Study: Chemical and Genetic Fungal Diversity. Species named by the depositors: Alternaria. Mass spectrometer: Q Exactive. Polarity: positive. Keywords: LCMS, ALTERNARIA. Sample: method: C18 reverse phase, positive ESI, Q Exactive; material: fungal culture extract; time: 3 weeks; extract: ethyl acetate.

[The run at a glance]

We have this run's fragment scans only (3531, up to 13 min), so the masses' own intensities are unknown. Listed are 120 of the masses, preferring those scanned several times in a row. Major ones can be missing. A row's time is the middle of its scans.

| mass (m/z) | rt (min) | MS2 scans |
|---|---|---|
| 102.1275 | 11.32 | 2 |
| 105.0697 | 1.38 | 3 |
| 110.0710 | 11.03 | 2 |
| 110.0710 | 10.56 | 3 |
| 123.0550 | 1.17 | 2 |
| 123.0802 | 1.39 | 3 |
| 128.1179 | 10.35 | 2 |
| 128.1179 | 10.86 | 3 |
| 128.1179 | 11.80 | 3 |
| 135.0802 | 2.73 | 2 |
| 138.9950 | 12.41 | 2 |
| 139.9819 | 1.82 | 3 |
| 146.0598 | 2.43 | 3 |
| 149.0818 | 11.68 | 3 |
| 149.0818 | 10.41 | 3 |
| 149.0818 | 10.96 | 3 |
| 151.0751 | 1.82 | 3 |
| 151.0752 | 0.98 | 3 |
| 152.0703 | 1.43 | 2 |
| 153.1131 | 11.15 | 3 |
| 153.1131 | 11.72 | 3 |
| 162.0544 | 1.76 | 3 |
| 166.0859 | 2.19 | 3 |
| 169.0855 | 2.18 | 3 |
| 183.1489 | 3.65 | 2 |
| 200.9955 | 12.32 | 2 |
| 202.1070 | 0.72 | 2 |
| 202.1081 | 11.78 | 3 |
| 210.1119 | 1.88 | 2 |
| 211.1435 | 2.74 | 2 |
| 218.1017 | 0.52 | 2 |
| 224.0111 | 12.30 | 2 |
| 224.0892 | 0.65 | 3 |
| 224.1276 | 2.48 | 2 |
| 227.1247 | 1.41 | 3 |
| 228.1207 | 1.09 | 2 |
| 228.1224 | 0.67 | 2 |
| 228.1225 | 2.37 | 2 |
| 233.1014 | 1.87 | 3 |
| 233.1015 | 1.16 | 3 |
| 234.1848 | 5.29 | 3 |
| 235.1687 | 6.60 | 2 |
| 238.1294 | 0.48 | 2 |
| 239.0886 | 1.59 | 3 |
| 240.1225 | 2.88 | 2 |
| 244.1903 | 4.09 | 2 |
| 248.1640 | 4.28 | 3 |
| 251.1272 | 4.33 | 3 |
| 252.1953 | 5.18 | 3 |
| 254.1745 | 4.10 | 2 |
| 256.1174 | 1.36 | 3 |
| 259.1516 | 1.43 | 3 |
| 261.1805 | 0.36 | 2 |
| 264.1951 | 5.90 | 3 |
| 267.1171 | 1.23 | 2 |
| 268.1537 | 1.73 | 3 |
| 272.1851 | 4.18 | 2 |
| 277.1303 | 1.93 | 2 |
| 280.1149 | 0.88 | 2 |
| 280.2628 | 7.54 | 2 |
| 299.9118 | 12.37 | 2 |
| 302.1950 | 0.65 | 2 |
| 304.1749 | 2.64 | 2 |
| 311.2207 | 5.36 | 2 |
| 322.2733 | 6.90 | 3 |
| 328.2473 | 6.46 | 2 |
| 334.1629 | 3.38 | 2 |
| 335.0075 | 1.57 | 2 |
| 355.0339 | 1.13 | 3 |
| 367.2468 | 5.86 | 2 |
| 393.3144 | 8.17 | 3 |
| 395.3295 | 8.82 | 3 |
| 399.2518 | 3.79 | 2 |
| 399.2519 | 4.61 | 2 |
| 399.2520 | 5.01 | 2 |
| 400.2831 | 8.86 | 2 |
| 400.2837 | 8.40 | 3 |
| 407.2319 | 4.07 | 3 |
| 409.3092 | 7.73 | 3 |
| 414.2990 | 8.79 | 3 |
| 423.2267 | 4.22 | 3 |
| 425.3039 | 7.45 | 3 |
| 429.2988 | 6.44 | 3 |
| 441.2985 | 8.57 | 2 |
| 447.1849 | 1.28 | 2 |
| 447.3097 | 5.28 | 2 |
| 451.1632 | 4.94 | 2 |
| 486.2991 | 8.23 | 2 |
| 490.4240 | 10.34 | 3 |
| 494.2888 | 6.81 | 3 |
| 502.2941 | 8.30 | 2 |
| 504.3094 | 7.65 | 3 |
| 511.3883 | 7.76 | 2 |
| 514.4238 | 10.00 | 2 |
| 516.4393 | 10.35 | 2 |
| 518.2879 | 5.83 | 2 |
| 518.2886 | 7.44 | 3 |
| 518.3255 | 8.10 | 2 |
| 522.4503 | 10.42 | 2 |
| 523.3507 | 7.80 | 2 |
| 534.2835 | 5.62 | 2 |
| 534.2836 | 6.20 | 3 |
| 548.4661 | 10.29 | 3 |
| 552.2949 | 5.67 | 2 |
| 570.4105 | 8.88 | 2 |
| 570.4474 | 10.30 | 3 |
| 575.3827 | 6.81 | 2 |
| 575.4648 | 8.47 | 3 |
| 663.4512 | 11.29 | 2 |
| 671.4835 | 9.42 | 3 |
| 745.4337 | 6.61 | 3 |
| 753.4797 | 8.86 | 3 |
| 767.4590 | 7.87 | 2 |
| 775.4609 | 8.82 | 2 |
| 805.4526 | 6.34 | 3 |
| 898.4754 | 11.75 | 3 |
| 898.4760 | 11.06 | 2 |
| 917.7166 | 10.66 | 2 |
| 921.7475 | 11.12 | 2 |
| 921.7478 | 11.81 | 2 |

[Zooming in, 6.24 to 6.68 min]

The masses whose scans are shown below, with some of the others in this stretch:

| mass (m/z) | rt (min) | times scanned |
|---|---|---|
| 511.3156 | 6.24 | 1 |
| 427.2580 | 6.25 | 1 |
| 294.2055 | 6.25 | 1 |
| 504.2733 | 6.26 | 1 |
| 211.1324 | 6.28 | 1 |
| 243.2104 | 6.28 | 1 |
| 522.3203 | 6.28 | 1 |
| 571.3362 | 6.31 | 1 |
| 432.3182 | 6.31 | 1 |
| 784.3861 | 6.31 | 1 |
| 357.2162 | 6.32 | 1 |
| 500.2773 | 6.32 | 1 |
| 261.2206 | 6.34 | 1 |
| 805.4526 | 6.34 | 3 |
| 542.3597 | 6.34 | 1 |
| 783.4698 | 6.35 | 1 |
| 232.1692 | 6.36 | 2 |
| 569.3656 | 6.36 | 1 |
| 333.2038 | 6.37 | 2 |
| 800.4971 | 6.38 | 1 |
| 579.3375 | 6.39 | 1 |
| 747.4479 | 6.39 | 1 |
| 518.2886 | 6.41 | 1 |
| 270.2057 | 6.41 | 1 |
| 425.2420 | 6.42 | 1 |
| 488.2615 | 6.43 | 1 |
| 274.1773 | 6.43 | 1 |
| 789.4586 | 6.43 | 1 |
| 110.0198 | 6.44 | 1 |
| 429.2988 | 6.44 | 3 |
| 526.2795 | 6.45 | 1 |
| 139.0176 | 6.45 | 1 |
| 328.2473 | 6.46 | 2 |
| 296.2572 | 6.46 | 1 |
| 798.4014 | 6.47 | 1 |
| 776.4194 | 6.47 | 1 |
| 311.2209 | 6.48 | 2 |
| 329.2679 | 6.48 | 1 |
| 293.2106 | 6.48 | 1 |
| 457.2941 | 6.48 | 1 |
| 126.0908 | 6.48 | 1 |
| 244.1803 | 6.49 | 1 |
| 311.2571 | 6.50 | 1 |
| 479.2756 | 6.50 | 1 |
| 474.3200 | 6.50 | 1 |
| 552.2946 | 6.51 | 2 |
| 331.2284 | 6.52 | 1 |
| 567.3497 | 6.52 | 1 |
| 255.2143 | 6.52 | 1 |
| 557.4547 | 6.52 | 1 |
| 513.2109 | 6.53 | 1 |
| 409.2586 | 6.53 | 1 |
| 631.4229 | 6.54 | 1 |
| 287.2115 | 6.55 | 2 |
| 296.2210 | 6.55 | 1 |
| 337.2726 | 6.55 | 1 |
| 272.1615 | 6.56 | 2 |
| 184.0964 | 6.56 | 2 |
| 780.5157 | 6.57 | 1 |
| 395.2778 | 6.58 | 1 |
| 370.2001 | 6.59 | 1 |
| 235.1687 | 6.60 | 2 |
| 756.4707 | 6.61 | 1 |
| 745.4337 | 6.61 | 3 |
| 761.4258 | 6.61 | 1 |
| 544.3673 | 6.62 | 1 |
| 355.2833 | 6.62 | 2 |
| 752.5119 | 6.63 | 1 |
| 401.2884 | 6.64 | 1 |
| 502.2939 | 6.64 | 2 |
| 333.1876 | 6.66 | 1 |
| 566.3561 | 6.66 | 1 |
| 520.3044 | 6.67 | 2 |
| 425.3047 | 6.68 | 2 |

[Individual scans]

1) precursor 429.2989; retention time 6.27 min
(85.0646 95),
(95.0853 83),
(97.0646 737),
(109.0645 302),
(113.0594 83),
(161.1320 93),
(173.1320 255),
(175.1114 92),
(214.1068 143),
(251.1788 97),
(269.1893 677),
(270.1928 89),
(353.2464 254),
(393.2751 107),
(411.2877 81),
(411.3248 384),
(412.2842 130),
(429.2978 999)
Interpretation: Likely formula C27H40O4 ([M+H]+, ion C27H41O4+). Estimated probability 0.96.
Assigned peaks:
- 85.0646 C5H9O+
- 95.0853 C7H11+
- 97.0646 C6H9O+
- 109.0645 C7H9O+
- 113.0594 C6H9O2+
- 161.1320 C12H17+
- 173.1320 C13H17+
- 175.1114 C12H15O+
- 251.1788 C19H23+
- 269.1893 C19H25O+
- 353.2464 C24H33O2+
- 411.2877 C27H39O3+
- 429.2978 precursor
Structure candidates for C27H40O4 [M+H]+, most likely first:
- CC1C2C(CC3C4CCC5=CC(=O)CCC5(C)C4CCC32C)OC12CCC(C)(CO)O2 (in silico) (0.06)
- CC1C2C(CC3C4CC=C5CC(=O)CCC5(C)C4CCC32C)OC12CCC(C)(O)CO2 (0.04)
- CC(CCC1OC2CC3C4CCC5=CC(=O)CCC5(C)C4CCC3(C)C2C1C)C(=O)O (0.04)
- other (0.86)

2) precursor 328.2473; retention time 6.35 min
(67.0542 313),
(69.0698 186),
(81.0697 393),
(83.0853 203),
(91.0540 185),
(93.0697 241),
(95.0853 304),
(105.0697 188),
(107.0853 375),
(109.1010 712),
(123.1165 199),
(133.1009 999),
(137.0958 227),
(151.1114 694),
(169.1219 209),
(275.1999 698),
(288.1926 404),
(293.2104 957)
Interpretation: Likely formula C18H30O4 ([M+NH4]+, ion C18H34NO4+). Estimated probability 0.98.
Assigned peaks:
- 67.0542 C5H7+
- 69.0698 C5H9+
- 81.0697 C6H9+
- 83.0853 C6H11+
- 91.0540 C7H7+
- 93.0697 C7H9+
- 95.0853 C7H11+
- 105.0697 C8H9+
- 107.0853 C8H11+
- 109.1010 C8H13+
- 123.1165 C9H15+
- 133.1009 C10H13+
- 137.0958 C9H13O+
- 151.1114 C10H15O+
- 169.1219 C10H17O2+
- 275.1999 C18H27O2+
- 293.2104 C18H29O3+

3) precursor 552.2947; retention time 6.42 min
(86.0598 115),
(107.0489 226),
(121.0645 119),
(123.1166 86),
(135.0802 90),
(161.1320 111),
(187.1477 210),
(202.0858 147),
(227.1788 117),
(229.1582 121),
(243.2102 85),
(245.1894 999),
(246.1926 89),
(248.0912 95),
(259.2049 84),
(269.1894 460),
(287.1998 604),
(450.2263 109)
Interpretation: Best ion formula, uncertain: C32H42NO7+. Another ion of the same compound would help confirm this. Estimated probability 0.76.
Assigned peaks:
- 86.0598 C4H8NO+
- 107.0489 C7H7O+
- 121.0645 C8H9O+
- 123.1166 C9H15+
- 135.0802 C9H11O+
- 161.1320 C12H17+
- 187.1477 C14H19+
- 202.0858 C12H12NO2+
- 227.1788 C17H23+
- 229.1582 C16H21O+
- 243.2102 C18H27+
- 245.1894 C17H25O+
- 248.0912 C13H14NO4+
- 259.2049 C18H27O+
- 269.1894 C19H25O+
- 287.1998 C19H27O2+
- 450.2263 C27H32NO5+

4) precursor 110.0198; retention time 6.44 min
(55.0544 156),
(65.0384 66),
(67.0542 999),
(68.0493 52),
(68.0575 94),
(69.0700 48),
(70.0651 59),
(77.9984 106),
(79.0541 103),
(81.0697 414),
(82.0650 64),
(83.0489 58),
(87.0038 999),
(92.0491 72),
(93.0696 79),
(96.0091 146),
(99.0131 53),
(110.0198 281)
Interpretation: Likely inorganic or metal-containing ion. This scan alone may not settle the call. Estimated probability 0.89.

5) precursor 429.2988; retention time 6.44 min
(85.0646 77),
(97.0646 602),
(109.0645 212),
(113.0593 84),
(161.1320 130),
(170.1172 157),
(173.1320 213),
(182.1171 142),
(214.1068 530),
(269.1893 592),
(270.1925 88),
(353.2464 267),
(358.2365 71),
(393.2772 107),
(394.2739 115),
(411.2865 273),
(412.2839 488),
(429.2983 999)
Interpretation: Mass differences fit 2 H2O to 393.2772. Low-mass fragments fit 173.1320 C13H17+, 170.1172 C9H16NO2+, 161.1320 C12H17+, 113.0593 C6H9O2+, 109.0645 C7H9O+, 97.0646 C6H9O+, 85.0646 C5H9O+. Formula: undetermined. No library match.

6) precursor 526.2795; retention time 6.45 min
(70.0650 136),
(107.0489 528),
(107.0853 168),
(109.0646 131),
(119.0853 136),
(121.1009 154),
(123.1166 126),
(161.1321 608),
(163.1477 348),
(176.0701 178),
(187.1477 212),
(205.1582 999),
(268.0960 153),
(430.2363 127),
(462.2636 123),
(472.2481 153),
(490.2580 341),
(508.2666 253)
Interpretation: Best ion formula, uncertain: C30H40NO7+. Another ion of the same compound would help confirm this. Estimated probability 0.52.
Assigned peaks:
- 70.0650 C4H8N+
- 107.0489 C7H7O+
- 107.0853 C8H11+
- 109.0646 C7H9O+
- 119.0853 C9H11+
- 121.1009 C9H13+
- 123.1166 C9H15+
- 161.1321 C12H17+
- 163.1477 C12H19+
- 176.0701 C10H10NO2+
- 187.1477 C14H19+
- 205.1582 C14H21O+
- 268.0960 C16H14NO3+
- 430.2363 C28H32NO3+
- 462.2636 C29H36NO4+
- 472.2481 C30H34NO4+
- 490.2580 C30H36NO5+
- 508.2666 C30H38NO6+

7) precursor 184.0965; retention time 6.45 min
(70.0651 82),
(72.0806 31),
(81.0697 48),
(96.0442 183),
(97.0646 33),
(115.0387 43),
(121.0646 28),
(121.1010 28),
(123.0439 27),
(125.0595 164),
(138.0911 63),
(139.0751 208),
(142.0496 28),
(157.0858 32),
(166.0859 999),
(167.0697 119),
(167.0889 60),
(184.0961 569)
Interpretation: Likely formula C9H13NO3 ([M+H]+, ion C9H14NO3+). Estimated probability 0.80.
Assigned peaks:
- 70.0651 C4H8N+
- 81.0697 C6H9+
- 96.0442 C5H6NO+
- 115.0387 C5H7O3+
- 125.0595 C7H9O2+
- 138.0911 C8H12NO+
- 139.0751 C8H11O2+
- 166.0859 C9H12NO2+
- 167.0697 C9H11O3+
- 184.0961 precursor
Structure candidates for C9H13NO3 [M+H]+, most likely first:
- 3-Aipta, CC(=O)C1=C(O)C(C(C)C)NC1=O (0.16)
- other (0.84)

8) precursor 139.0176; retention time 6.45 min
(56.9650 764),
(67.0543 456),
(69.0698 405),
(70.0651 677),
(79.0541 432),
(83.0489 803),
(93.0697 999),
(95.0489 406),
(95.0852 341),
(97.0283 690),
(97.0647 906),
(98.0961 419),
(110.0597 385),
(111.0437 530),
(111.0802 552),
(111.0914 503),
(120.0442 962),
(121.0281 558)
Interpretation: Reads as calcium adduct ion (CaC4H7N2O+). This scan alone may not settle the call. Estimated probability 0.77.

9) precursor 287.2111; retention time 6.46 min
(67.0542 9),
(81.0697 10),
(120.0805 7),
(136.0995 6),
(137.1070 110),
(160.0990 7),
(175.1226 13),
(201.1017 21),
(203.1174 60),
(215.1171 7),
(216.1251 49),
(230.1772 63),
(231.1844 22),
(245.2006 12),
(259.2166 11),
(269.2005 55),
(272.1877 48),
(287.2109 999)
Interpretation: The ion is C18H27N2O+. Estimated probability 0.95.
Assigned peaks:
- 67.0542 C5H7+
- 81.0697 C6H9+
- 120.0805 C8H10N+
- 137.1070 C8H13N2+
- 175.1226 C11H15N2+
- 201.1017 C12H13N2O+
- 203.1174 C12H15N2O+
- 215.1171 C13H15N2O+
- 216.1251 C13H16N2O+•
- 230.1772 C15H22N2+•
- 231.1844 C15H23N2+
- 245.2006 C16H25N2+
- 259.2166 C17H27N2+
- 269.2005 C18H25N2+
- 272.1877 C17H24N2O+•
- 287.2109 precursor

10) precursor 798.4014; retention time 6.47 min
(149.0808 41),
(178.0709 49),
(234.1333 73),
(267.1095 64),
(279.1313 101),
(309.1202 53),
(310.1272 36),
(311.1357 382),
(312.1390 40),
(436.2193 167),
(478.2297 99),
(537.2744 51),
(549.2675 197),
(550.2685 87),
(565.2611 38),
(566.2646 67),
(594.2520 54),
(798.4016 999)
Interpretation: Likely formula C42H57N5O9 ([M+Na]+, ion C42H57N5NaO9+). Another ion of the same compound would help confirm this. Estimated probability 0.75.
Assigned peaks:
- 149.0808 C6H13O4+
- 178.0709 C6H12NO5+
- 234.1333 C10H20NO5+
- 267.1095 C14H16N2NaO2+
- 279.1313 C12H20N2NaO4+
- 309.1202 C16H18N2NaO3+
- 311.1357 C16H20N2NaO3+
- 537.2744 C34H37N2O4+
- 549.2675 C28H38N4NaO6+
- 565.2611 C28H38N4NaO7+
- 566.2646 C34H36N3O5+
- 594.2520 C28H37N5NaO8+
- 798.4016 precursor

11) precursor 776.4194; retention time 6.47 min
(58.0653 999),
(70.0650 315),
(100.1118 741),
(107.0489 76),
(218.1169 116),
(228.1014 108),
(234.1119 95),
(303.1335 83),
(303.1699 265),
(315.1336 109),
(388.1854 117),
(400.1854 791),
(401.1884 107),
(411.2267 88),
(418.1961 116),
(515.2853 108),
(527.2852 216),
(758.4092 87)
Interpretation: Elutes with scan 10, and the two masses fit one molecule, C42H57N5O9, as [M+Na]+ there and [M+H]+ here. So this ion is probably C42H58N5O9+.
Assigned peaks:
- 58.0653 C3H8N+
- 70.0650 C4H8N+
- 100.1118 C6H14N+
- 107.0489 C7H7O+
- 218.1169 C13H16NO2+
- 228.1014 C14H14NO2+
- 234.1119 C13H16NO3+
- 303.1335 C16H19N2O4+
- 303.1699 C17H23N2O3+
- 315.1336 C17H19N2O4+
- 388.1854 C20H26N3O5+
- 400.1854 C21H26N3O5+
- 411.2267 C24H31N2O4+
- 418.1961 C21H28N3O6+
- 515.2853 C27H39N4O6+
- 527.2852 C28H39N4O6+
- 758.4092 C42H56N5O8+

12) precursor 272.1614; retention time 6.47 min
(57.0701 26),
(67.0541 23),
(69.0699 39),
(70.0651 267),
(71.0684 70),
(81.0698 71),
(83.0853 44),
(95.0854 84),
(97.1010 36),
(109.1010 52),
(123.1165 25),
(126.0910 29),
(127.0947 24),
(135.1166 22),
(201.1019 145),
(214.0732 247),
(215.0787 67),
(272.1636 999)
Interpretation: Low-mass fragments fit 135.1166 C10H15+, 126.0910 C7H12NO+, 123.1165 C9H15+, 109.1010 C8H13+, 97.1010 C7H13+, 95.0854 C7H11+, 83.0853 C6H11+, 81.0698 C6H9+, 70.0651 C4H8N+, 69.0699 C5H9+, 67.0541 C5H7+, 57.0701 C4H9+. Commonly read as 70.0651 (proline immonium), though other structures fit. Formula: undetermined. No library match.

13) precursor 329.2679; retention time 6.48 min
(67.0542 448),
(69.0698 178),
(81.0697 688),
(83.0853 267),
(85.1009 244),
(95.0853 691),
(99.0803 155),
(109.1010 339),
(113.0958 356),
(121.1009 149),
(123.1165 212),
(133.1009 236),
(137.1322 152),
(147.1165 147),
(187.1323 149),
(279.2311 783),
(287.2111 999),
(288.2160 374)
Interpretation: Likely formula C19H36O4 ([M+H]+, ion C19H37O4+). Estimated probability 0.82.
Assigned peaks:
- 67.0542 C5H7+
- 69.0698 C5H9+
- 81.0697 C6H9+
- 83.0853 C6H11+
- 85.1009 C6H13+
- 95.0853 C7H11+
- 99.0803 C6H11O+
- 109.1010 C8H13+
- 113.0958 C7H13O+
- 121.1009 C9H13+
- 123.1165 C9H15+
- 133.1009 C10H13+
- 137.1322 C10H17+
- 147.1165 C11H15+
- 187.1323 C10H19O3+
- 279.2311 C18H31O2+

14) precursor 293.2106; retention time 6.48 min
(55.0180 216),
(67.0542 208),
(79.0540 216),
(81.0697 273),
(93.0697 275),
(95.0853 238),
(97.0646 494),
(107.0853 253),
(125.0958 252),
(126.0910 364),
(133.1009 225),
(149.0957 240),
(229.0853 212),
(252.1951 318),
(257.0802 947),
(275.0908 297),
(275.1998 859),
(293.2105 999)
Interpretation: Elutes with scan 2, and the two masses fit one molecule, C18H30O4, as [M+NH4]+ there and [M+H-H2O]+ here. So this ion is probably C18H29O3+.
Assigned peaks:
- 55.0180 C3H3O+
- 67.0542 C5H7+
- 79.0540 C6H7+
- 81.0697 C6H9+
- 93.0697 C7H9+
- 95.0853 C7H11+
- 97.0646 C6H9O+
- 107.0853 C8H11+
- 125.0958 C8H13O+
- 133.1009 C10H13+
- 149.0957 C10H13O+
- 275.1998 C18H27O2+
- 293.2105 precursor

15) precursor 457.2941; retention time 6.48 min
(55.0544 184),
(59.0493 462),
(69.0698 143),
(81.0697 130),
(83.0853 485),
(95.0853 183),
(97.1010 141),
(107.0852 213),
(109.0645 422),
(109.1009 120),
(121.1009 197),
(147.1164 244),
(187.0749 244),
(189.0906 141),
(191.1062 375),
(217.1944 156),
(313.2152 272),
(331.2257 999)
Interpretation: Likely formula C28H40O5 ([M+H]+, ion C28H41O5+). Estimated probability 0.88.
Assigned peaks:
- 55.0544 C4H7+
- 59.0493 C3H7O+
- 69.0698 C5H9+
- 81.0697 C6H9+
- 83.0853 C6H11+
- 95.0853 C7H11+
- 97.1010 C7H13+
- 107.0852 C8H11+
- 109.0645 C7H9O+
- 109.1009 C8H13+
- 121.1009 C9H13+
- 147.1164 C11H15+
- 187.0749 C12H11O2+
- 189.0906 C12H13O2+
- 191.1062 C12H15O2+
- 217.1944 C16H25+
- 313.2152 C21H29O2+
- 331.2257 C21H31O3+
Structure candidates for C28H40O5 [M+H]+, most likely first:
- C=C(C=CC(C)C1CCC2C(=CC(=O)OC3(C)CCC(O)CC3=O)C(=O)CCC21C)C(C)C (0.08)
- CC(C=CC(C)C(C)(C)O)C1CCC2C(=CC(=O)OC3(C)CCC=CC3=O)C(=O)CCC21C (in silico) (0.03)
- other (0.89)

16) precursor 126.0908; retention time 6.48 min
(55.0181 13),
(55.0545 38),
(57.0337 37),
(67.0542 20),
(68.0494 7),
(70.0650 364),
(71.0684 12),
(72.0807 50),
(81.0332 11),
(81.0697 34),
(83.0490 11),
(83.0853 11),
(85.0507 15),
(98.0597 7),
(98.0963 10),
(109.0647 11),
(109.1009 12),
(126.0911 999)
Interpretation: The ion is C7H12NO+. Possibly formed in the source. Estimated probability 0.99.
Assigned peaks:
- 55.0545 C4H7+
- 57.0337 C3H5O+
- 67.0542 C5H7+
- 70.0650 C4H8N+
- 72.0807 C4H10N+
- 81.0697 C6H9+
- 126.0911 precursor

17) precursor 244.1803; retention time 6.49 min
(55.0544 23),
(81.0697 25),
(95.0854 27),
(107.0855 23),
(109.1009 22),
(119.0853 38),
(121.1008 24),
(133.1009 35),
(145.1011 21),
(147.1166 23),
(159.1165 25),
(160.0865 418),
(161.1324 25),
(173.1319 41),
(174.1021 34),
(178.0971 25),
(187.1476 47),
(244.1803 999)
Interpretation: Best ion formula, uncertain: C15H22N3+. Estimated probability 0.59.
Assigned peaks:
- 55.0544 C4H7+
- 81.0697 C6H9+
- 95.0854 C7H11+
- 107.0855 C8H11+
- 109.1009 C8H13+
- 119.0853 C9H11+
- 121.1008 C9H13+
- 133.1009 C10H13+
- 145.1011 C11H13+
- 147.1166 C11H15+
- 159.1165 C12H15+
- 160.0865 C9H10N3+
- 161.1324 C12H17+
- 173.1319 C13H17+
- 174.1021 C10H12N3+
- 187.1476 C14H19+
- 244.1803 precursor

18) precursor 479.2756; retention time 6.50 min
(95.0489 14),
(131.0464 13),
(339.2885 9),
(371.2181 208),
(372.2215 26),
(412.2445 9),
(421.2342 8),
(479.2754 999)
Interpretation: Appears at about the same time as scan 15, and the two masses fit one molecule, C28H40O5, as [M+H]+ there and [M+Na]+ here. That would make the ion C28H40NaO5+.
Assigned peaks:
- 95.0489 C6H7O+
- 131.0464 C7H8NaO+
- 371.2181 C21H32NaO4+
- 479.2754 precursor

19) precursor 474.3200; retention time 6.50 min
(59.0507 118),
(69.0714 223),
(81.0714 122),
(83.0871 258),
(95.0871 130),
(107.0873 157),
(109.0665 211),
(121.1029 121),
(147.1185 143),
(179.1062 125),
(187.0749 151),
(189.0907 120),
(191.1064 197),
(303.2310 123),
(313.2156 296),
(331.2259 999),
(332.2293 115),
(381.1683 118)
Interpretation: Appears at about the same time as scan 15, and the two masses fit one molecule, C28H40O5, as [M+H]+ there and [M+NH4]+ here. Without that clue: Tentative formulas, best first: C28H44NO5+, score 0.16. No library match.

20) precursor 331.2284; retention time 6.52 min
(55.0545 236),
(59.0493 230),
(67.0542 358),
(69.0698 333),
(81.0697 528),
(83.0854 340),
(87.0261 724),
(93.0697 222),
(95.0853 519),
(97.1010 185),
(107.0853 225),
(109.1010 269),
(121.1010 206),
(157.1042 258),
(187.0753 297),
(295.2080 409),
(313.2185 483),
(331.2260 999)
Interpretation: Best ion formula, uncertain: C21H31O3+. Estimated probability 0.80.
Assigned peaks:
- 55.0545 C4H7+
- 59.0493 C3H7O+
- 67.0542 C5H7+
- 69.0698 C5H9+
- 81.0697 C6H9+
- 83.0854 C6H11+
- 93.0697 C7H9+
- 95.0853 C7H11+
- 97.1010 C7H13+
- 107.0853 C8H11+
- 109.1010 C8H13+
- 121.1010 C9H13+
- 187.0753 C12H11O2+
- 331.2260 precursor

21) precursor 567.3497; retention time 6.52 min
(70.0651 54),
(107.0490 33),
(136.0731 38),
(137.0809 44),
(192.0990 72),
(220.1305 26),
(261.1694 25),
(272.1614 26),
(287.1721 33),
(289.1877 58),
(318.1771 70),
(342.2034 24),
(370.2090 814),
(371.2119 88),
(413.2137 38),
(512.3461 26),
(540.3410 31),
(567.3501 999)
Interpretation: Low-mass fragments fit 137.0809 C5H13O4+, 70.0651 C4H8N+. Formula: undetermined. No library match.

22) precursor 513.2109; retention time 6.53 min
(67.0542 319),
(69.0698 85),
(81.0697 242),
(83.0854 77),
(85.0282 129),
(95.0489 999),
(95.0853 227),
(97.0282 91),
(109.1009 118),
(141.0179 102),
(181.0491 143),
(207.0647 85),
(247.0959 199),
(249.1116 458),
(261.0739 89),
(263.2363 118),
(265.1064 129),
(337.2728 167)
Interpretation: Likely formula C29H28N4O5 ([M+H]+, ion C29H29N4O5+). This scan alone may not settle the call. Estimated probability 0.72.
Assigned peaks:
- 67.0542 C5H7+
- 69.0698 C5H9+
- 81.0697 C6H9+
- 83.0854 C6H11+
- 85.0282 C4H5O2+
- 95.0489 C6H7O+
- 95.0853 C7H11+
- 97.0282 C5H5O2+
- 109.1009 C8H13+
- 141.0179 C6H5O4+
- 181.0491 C9H9O4+
- 207.0647 C11H11O4+
- 247.0959 C14H15O4+
- 249.1116 C14H17O4+
- 265.1064 C14H17O5+

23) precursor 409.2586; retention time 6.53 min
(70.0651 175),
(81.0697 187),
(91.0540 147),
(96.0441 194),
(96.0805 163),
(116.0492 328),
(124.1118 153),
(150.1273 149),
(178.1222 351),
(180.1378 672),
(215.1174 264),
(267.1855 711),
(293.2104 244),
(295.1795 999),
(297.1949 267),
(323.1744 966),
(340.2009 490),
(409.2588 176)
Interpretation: Tentative formulas, best first: C24H33N4O2+, score 0.60. The first would be C24H32N4O2 as [M+H]+. Under C24H33N4O2+: fragment formulas: 340.2009 C20H26N3O2+, 323.1744 C20H23N2O2+, 297.1949 C19H25N2O+, 295.1795 C19H23N2O+, 267.1855 C18H23N2+, 215.1174 C13H15N2O+, 180.1378 C11H18NO+, 178.1222 C11H16NO+, 150.1273 C10H16N+, 124.1118 C8H14N+, 116.0492 C8H6N+, 96.0805 C6H10N+, 96.0441 C5H6NO+, 91.0540 C7H7+, 81.0697 C6H9+, 70.0651 C4H8N+. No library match.

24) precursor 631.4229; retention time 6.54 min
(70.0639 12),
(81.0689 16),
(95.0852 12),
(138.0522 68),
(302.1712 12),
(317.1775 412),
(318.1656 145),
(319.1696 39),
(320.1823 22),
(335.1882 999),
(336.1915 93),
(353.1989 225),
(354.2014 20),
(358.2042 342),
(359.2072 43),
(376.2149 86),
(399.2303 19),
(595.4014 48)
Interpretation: Best ion formula, uncertain: C33H60NO10+. What was isolated is the M+1 isotope of that ion. Estimated probability 0.57.

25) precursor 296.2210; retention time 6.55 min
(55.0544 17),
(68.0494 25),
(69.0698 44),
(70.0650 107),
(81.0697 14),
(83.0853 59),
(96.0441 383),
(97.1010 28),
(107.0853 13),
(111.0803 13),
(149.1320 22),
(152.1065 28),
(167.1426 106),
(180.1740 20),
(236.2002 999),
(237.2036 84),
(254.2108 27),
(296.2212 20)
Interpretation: Likely formula C17H29NO3 ([M+H]+, ion C17H30NO3+). Estimated probability 0.97.
Assigned peaks:
- 69.0698 C5H9+
- 70.0650 C4H8N+
- 83.0853 C6H11+
- 96.0441 C5H6NO+
- 167.1426 C11H19O+
- 236.2002 C15H26NO+
- 296.2212 precursor

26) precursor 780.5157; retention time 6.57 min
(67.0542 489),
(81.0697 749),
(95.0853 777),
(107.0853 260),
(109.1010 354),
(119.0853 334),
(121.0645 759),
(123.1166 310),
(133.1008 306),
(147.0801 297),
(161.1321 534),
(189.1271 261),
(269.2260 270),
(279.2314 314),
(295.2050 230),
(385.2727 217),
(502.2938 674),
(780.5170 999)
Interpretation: Low-mass fragments fit 161.1321 C12H17+, 133.1008 C10H13+, 123.1166 C9H15+, 121.0645 C8H9O+, 119.0853 C9H11+, 109.1010 C8H13+, 107.0853 C8H11+, 95.0853 C7H11+, 81.0697 C6H9+, 67.0542 C5H7+. Formula: undetermined. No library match.

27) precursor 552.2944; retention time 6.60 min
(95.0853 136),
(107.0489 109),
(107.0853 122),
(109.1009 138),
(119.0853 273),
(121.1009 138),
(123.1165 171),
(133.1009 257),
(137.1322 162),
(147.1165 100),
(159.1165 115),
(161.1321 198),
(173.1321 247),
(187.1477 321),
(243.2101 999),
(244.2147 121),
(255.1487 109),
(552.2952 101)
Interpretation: Formula only (level 4): ion C32H42NO7+; adduct uncertain.
Assigned peaks:
- 95.0853 C7H11+
- 107.0489 C7H7O+
- 107.0853 C8H11+
- 109.1009 C8H13+
- 119.0853 C9H11+
- 121.1009 C9H13+
- 123.1165 C9H15+
- 133.1009 C10H13+
- 137.1322 C10H17+
- 147.1165 C11H15+
- 159.1165 C12H15+
- 161.1321 C12H17+
- 173.1321 C13H17+
- 187.1477 C14H19+
- 243.2101 C18H27+
- 552.2952 precursor

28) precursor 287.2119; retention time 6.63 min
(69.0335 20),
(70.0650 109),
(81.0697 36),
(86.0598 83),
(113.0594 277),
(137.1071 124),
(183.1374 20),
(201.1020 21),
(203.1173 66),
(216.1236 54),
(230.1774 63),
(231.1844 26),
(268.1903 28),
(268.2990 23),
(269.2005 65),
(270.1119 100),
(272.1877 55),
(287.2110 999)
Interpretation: Best ion formula, uncertain: C18H27N2O+. This scan alone may not settle the call. Estimated probability 0.76.
Assigned peaks:
- 69.0335 C4H5O+
- 70.0650 C4H8N+
- 81.0697 C6H9+
- 86.0598 C4H8NO+
- 137.1071 C8H13N2+
- 201.1020 C12H13N2O+
- 203.1173 C12H15N2O+
- 230.1774 C15H22N2+•
- 231.1844 C15H23N2+
- 269.2005 C18H25N2+
- 272.1877 C17H24N2O+•
- 287.2110 precursor

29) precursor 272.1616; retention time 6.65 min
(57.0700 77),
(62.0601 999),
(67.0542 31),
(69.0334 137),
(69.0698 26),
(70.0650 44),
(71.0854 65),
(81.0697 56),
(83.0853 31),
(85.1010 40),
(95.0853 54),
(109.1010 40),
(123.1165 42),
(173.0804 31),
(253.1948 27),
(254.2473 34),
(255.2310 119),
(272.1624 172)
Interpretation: Best ion formula, uncertain: C15H23NNaO2+. This scan alone may not settle the call. Estimated probability 0.78.
Assigned peaks:
- 57.0700 C4H9+
- 62.0601 C2H8NO+
- 69.0334 C4H5O+
- 70.0650 C4H8N+
- 71.0854 C5H11+
- 81.0697 C6H9+
- 95.0853 C7H11+
- 109.1010 C8H13+
- 123.1165 C9H15+
- 272.1624 precursor

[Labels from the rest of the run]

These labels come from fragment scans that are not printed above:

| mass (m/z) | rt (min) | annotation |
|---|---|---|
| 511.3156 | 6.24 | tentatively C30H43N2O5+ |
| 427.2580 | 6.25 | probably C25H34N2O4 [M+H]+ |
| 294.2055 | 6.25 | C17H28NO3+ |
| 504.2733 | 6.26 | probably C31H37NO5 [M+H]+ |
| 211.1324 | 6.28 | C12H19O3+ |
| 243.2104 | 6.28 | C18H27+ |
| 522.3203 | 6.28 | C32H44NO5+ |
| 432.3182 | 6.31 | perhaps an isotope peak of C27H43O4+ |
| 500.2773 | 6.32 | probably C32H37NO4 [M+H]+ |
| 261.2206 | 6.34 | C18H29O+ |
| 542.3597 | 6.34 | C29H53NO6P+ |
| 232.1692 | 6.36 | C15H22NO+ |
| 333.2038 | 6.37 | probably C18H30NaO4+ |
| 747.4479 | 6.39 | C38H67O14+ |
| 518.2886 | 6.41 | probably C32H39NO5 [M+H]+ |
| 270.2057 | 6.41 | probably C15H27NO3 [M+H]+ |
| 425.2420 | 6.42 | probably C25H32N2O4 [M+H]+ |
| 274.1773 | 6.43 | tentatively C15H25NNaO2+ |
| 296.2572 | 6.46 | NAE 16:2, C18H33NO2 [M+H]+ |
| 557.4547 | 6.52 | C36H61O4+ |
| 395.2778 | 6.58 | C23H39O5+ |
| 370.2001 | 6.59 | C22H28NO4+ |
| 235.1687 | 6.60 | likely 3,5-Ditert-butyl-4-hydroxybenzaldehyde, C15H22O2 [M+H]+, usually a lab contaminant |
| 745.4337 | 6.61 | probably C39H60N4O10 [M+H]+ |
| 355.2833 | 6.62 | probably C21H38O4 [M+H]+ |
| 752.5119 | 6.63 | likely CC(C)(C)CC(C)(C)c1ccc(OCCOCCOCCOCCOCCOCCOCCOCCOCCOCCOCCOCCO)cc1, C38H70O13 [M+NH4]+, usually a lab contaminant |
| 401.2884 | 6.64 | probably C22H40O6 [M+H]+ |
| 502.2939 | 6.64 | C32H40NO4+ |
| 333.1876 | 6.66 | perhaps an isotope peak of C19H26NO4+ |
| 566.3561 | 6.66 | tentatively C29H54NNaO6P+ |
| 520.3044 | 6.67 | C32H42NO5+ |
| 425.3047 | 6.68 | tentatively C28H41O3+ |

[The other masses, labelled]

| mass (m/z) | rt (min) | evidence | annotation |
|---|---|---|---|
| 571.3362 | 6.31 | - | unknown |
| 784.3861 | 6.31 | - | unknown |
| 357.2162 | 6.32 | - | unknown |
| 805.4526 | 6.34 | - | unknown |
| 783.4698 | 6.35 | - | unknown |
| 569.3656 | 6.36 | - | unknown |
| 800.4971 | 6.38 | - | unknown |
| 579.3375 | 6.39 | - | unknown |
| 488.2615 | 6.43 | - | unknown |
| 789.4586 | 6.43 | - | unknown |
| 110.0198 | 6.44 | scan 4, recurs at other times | probably an inorganic or metal-containing ion (perhaps background, or a peak's tail) |
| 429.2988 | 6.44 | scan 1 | probably C27H40O4 [M+H]+ |
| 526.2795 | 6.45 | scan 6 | tentatively C30H40NO7+ |
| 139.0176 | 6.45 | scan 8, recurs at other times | probably a calcium adduct ion (perhaps background, or a peak's tail) |
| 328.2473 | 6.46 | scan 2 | probably C18H30O4 [M+NH4]+ |
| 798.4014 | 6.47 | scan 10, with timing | probably [M+Na]+ of the molecule that gives 776.4194 (C42H57N5O9) |
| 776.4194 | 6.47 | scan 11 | probably C42H57N5O9 [M+H]+ |
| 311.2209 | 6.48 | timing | probably [M+H]+ of the molecule that gives 328.2473 (C18H30O4) |
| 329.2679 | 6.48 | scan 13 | probably C19H36O4 [M+H]+ |
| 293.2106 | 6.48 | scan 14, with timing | probably [M+H-H2O]+ of the molecule that gives 328.2473 (C18H30O4) |
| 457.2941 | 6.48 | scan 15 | probably C28H40O5 [M+H]+ |
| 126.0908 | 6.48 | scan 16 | C7H12NO+ |
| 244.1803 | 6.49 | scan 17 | tentatively C15H22N3+ |
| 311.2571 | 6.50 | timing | probably [M+H-H2O]+ of the molecule that gives 329.2679 (C19H36O4) |
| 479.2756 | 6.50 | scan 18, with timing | probably [M+Na]+ of the molecule that gives 457.2941 (C28H40O5) |
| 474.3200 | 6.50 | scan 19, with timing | probably [M+NH4]+ of the molecule that gives 457.2941 (C28H40O5) |
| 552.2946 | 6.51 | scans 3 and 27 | tentatively C32H42NO7+ |
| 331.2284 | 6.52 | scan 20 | tentatively C21H31O3+ |
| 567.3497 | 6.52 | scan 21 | unknown |
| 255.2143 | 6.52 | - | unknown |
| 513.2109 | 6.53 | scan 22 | probably C29H28N4O5 [M+H]+ |
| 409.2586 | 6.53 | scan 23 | unknown |
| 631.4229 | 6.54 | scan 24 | perhaps an isotope peak of C33H60NO10+ |
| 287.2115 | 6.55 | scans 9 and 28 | C18H27N2O+ |
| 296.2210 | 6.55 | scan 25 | probably C17H29NO3 [M+H]+ |
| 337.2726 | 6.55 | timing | probably [M+H-H2O]+ of the molecule that gives 355.2833 (C21H38O4) |
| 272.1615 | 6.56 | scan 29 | tentatively C15H23NNaO2+ |
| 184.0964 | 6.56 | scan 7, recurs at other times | probably C9H13NO3 [M+H]+ (perhaps background, or a peak's tail) |
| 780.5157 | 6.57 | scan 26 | unknown |
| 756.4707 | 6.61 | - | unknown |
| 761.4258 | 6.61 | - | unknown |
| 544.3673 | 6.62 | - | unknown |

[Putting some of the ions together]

- At 6.46 min, 3 masses probably come from one molecule, C18H30O4: 328.2473 [M+NH4]+, 311.2209 [M+H]+ and 293.2106 [M+H-H2O]+.
- At 6.47 min, 2 masses probably come from one molecule, C42H57N5O9: 776.4194 [M+H]+ and 798.4014 [M+Na]+.
- At 6.48 min, 2 masses probably come from one molecule, C19H36O4: 329.2679 [M+H]+ and 311.2571 [M+H-H2O]+.
- At 6.48 min, 3 masses probably come from one molecule, C28H40O5: 457.2941 [M+H]+, 479.2756 [M+Na]+ and 474.3200 [M+NH4]+.
- At 6.62 min, 2 masses probably come from one molecule, C21H38O4: 355.2833 [M+H]+ and 337.2726 [M+H-H2O]+.